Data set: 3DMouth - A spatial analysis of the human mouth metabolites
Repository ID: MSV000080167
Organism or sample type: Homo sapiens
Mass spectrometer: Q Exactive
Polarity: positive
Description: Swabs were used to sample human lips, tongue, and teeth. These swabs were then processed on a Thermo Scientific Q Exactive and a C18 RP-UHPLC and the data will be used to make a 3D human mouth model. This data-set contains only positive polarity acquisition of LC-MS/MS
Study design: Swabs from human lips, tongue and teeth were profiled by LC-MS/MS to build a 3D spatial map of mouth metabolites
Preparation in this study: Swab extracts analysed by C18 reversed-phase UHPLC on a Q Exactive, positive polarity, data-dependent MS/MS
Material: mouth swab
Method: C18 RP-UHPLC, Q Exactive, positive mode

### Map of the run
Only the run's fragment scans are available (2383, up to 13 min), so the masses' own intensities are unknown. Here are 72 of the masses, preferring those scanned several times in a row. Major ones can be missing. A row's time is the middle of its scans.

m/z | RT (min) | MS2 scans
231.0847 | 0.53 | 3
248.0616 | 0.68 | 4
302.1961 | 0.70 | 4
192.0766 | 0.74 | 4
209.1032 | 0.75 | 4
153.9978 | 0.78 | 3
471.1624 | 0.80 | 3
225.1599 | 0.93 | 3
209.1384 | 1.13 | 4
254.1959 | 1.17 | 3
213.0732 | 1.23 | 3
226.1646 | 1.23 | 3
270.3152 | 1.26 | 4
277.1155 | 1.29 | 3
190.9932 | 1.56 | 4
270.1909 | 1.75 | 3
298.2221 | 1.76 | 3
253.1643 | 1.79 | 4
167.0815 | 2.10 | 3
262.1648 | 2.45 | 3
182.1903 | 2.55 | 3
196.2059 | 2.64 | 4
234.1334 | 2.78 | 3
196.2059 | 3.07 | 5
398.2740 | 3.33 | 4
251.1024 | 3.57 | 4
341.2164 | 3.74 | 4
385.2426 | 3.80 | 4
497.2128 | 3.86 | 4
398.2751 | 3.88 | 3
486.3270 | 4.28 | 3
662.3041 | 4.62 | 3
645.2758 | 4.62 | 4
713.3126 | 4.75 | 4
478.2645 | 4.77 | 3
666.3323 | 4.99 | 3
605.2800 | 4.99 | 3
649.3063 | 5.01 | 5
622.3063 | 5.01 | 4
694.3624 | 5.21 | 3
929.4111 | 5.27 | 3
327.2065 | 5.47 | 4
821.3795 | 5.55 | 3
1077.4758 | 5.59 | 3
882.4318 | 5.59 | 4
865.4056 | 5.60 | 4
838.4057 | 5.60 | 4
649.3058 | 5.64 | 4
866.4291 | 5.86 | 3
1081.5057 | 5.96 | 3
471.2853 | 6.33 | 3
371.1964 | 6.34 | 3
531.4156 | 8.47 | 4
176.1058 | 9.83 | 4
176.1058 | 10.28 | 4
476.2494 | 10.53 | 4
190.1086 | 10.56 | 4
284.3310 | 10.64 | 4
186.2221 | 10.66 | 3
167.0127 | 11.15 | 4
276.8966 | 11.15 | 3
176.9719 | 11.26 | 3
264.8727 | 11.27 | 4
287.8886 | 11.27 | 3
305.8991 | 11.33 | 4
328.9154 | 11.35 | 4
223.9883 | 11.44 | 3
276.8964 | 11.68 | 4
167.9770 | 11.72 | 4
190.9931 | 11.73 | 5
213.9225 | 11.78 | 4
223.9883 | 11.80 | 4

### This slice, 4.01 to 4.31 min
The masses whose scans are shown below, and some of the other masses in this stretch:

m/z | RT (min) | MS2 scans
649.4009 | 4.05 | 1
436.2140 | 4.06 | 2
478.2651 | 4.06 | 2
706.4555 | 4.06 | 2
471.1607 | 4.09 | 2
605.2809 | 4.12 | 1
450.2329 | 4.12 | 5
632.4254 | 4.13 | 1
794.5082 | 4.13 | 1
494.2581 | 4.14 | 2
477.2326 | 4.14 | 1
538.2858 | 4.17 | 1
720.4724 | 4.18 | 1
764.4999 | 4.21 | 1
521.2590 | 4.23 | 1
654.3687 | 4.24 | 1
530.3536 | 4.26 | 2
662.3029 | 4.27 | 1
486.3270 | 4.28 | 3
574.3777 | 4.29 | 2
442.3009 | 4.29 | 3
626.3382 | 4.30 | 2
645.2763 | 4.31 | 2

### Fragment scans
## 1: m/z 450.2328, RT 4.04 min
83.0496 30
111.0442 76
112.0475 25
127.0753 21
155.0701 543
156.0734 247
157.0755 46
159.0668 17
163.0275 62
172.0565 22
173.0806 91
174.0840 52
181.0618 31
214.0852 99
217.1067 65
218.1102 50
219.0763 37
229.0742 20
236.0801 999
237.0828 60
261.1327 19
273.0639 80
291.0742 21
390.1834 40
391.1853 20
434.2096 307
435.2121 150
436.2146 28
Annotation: Tentative composition C20H36NO10+. This ion alone may not settle the call.
Annotated peaks: 111.0442: C6H7O2+; 173.0806: C8H13O4+; 214.0852: C13H12NO2+; 217.1067: C10H17O5+; 236.0801: C8H14NO7+

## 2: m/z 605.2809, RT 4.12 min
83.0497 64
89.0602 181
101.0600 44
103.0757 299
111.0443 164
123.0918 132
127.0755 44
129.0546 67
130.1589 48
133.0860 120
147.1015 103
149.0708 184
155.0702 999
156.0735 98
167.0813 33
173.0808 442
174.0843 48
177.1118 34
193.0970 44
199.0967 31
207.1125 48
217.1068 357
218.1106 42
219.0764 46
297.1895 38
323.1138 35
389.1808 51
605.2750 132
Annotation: Tentative composition C28H45O14+. A better scan would help confirm this.
Annotated peaks: 83.0497: C5H7O+; 89.0602: C4H9O2+; 101.0600: C5H9O2+; 103.0757: C5H11O2+; 111.0443: C6H7O2+; 127.0755: C7H11O2+; 129.0546: C6H9O3+; 147.1015: C7H15O3+; 173.0808: C8H13O4+; 217.1068: C10H17O5+; 389.1808: C18H29O9+

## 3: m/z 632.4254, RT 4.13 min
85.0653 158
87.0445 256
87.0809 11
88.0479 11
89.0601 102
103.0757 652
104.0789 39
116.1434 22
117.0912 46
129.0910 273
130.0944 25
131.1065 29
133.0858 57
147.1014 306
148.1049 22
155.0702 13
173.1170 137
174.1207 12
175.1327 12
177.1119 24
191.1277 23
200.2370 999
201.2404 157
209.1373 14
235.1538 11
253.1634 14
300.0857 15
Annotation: Tentative composition C29H62NO13+. A better scan would help confirm this.
Annotated peaks: 85.0653: C5H9O+; 87.0445: C4H7O2+; 89.0601: C4H9O2+; 103.0757: C5H11O2+; 117.0912: C6H13O2+; 129.0910: C7H13O2+; 147.1014: C7H15O3+; 173.1170: C9H17O3+; 200.2370: C13H30N+

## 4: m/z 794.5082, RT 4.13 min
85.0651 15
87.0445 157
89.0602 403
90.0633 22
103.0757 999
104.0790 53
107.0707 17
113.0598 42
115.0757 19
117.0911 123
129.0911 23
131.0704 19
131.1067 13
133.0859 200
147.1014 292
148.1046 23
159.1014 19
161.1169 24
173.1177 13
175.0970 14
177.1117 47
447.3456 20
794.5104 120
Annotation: Tentative composition C36H76NO17+.
Structure candidates for C36H72O17 [M+NH4]+, most likely first: C=CCOCCOCCOCCOCCOCCOCCOCCOCCOCCOCCOCCOCCOCCOCCOCCOCCOC 39%; C=COCCCOCCOCCOCCOCCOCCOCCOCCOCCOCCOCCOCCOCCOCCOCCOCCOC 6%; something else 55%
Annotated peaks: 87.0445: C4H7O2+; 89.0602: C4H9O2+; 103.0757: C5H11O2+; 113.0598: C6H9O2+; 117.0911: C6H13O2+; 147.1014: C7H15O3+; 177.1117: C8H17O4+; 794.5104: C36H76NO17+ precursor

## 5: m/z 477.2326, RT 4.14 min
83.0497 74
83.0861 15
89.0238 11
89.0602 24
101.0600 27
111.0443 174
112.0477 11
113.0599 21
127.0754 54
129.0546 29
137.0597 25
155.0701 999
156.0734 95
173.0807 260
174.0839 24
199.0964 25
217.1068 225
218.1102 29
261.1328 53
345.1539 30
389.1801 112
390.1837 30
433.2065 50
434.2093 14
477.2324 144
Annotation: Likely formula C22H36O11 ([M+H]+, ion C22H37O11+).
Structure candidates for C22H36O11 [M+H]+, most likely first: O=C1CCCCC(=O)OCCOCCOC(=O)CCCCC(=O)OCCOCCOCCO1 (in silico) 20%; something else 80%
Annotated peaks: 83.0497: C5H7O+; 111.0443: C6H7O2+; 127.0754: C7H11O2+; 173.0807: C8H13O4+; 217.1068: C10H17O5+; 261.1328: C12H21O6+; 389.1801: C18H29O9+ (loss of C4H8O2); 433.2065: C20H33O10+ (loss of C2H4O); 477.2324: C22H37O11+ precursor

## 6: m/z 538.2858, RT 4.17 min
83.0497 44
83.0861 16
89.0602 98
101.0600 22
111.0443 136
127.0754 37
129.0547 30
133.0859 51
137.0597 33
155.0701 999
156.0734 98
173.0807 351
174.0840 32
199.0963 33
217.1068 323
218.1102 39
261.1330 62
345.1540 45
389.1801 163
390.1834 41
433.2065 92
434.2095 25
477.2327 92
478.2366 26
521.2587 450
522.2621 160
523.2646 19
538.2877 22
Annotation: Likely formula C24H40O12 ([M+NH4]+, ion C24H44NO12+). Likely class: Carboxylic acids and derivatives.
Annotated peaks: 83.0497: C5H7O+; 89.0602: C4H9O2+; 111.0443: C6H7O2+; 173.0807: C8H13O4+; 217.1068: C10H17O5+; 261.1330: C12H21O6+; 345.1540: C16H25O8+ (loss of C8H19NO4); 389.1801: C18H29O9+ (loss of C6H15NO3); 433.2065: C20H33O10+ (loss of C4H11NO2); 477.2327: C22H37O11+ (loss of C2H7NO); 521.2587: C24H41O12+ (loss of NH3); 538.2877: C24H44NO12+ precursor

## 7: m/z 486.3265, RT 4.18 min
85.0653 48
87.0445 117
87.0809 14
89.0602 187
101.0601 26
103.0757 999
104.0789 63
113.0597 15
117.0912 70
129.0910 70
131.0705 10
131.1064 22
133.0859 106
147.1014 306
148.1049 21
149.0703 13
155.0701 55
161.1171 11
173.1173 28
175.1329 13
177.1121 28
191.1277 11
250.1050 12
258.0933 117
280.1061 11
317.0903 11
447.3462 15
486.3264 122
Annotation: [M+NH4]+ of C22H44O10; best candidate, uncertain: C=CCOCCOCCOCCOCCOCCOCCOCCOCCOCCOC. Likely class: Organooxygen compounds.
Structure candidates for C22H44O10 [M+NH4]+, most likely first: C=CCOCCOCCOCCOCCOCCOCCOCCOCCOCCOC 60%; something else 40%
Annotated peaks: 85.0653: C5H9O+; 87.0445: C4H7O2+; 89.0602: C4H9O2+; 103.0757: C5H11O2+; 117.0912: C6H13O2+; 129.0910: C7H13O2+; 147.1014: C7H15O3+; 486.3264: C22H48NO10+ precursor

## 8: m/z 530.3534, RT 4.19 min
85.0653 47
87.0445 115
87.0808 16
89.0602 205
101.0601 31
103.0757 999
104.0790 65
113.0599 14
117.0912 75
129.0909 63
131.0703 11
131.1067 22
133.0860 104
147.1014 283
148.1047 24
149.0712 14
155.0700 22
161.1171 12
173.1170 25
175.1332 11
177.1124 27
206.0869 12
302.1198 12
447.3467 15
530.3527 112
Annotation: [M+NH4]+ of C24H48O11; best candidate, uncertain: C=CCOCCOCCOCCOCCOCCOCCOCCOCCOCCOCCOC. Likely class: Organooxygen compounds.
Structure candidates for C24H48O11 [M+NH4]+, most likely first: C=CCOCCOCCOCCOCCOCCOCCOCCOCCOCCOCCOC 55%; C=COCCCOCCOCCOCCOCCOCCOCCOCCOCCOCCOC 3%; something else 42%
Annotated peaks: 85.0653: C5H9O+; 87.0445: C4H7O2+; 89.0602: C4H9O2+; 103.0757: C5H11O2+; 117.0912: C6H13O2+; 129.0909: C7H13O2+; 147.1014: C7H15O3+; 530.3527: C24H52NO11+ precursor

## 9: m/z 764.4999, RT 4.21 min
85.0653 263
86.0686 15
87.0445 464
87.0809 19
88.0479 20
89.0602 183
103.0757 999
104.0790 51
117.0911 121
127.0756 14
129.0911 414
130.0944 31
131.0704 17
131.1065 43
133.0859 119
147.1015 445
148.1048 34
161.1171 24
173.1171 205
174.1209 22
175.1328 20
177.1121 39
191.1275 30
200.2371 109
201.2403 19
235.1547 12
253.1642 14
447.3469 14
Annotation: Likely formula C35H70O16 ([M+NH4]+, ion C35H74NO16+).
Annotated peaks: 85.0653: C5H9O+; 87.0445: C4H7O2+; 89.0602: C4H9O2+; 103.0757: C5H11O2+; 117.0911: C6H13O2+; 129.0911: C7H13O2+; 131.1065: C7H15O2+; 147.1015: C7H15O3+; 173.1171: C9H17O3+; 200.2371: C13H30N+

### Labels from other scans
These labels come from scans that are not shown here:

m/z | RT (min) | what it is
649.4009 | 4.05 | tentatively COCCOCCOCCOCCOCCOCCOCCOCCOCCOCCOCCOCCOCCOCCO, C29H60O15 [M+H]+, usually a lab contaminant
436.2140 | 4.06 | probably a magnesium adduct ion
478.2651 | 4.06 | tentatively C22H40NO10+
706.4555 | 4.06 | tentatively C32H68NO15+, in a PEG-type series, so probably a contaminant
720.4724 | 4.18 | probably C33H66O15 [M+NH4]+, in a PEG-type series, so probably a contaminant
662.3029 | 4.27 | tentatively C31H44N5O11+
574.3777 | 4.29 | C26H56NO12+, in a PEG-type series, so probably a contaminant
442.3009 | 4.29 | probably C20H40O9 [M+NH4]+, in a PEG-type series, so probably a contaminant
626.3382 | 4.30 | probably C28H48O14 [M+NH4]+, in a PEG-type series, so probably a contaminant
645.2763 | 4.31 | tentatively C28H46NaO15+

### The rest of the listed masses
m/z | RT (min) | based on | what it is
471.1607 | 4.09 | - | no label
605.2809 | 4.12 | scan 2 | tentatively C28H45O14+
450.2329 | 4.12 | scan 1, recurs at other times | tentatively C20H36NO10+ (perhaps background, or a peak's tail)
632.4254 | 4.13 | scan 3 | tentatively C29H62NO13+, in a PEG-type series, so probably a contaminant
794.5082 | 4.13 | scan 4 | tentatively C36H76NO17+, in a PEG-type series, so probably a contaminant
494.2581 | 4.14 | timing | probably [M+NH4]+ of the molecule that gives 477.2326 (C22H36O11), in a PEG-type series, so probably a contaminant
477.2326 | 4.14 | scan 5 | probably C22H36O11 [M+H]+, in a PEG-type series, so probably a contaminant
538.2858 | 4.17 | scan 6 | probably C24H40O12 [M+NH4]+, in a PEG-type series, so probably a contaminant
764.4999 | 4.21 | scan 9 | probably C35H70O16 [M+NH4]+, in a PEG-type series, so probably a contaminant
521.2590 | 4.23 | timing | probably [M+H]+ of the molecule that gives 538.2858 (C24H40O12), in a PEG-type series, so probably a contaminant
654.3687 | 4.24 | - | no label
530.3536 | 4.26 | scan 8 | tentatively C=CCOCCOCCOCCOCCOCCOCCOCCOCCOCCOCCOC, C24H48O11 [M+NH4]+, usually a lab contaminant
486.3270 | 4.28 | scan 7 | tentatively C=CCOCCOCCOCCOCCOCCOCCOCCOCCOCCOC, C22H44O10 [M+NH4]+, usually a lab contaminant

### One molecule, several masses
- At 4.14 min, 2 masses probably come from one molecule, C22H36O11, in a PEG-type series, so probably a contaminant: 477.2326 [M+H]+ and 494.2581 [M+NH4]+.
- At 4.17 min, 2 masses probably come from one molecule, C24H40O12, in a PEG-type series, so probably a contaminant: 538.2858 [M+NH4]+ and 521.2590 [M+H]+.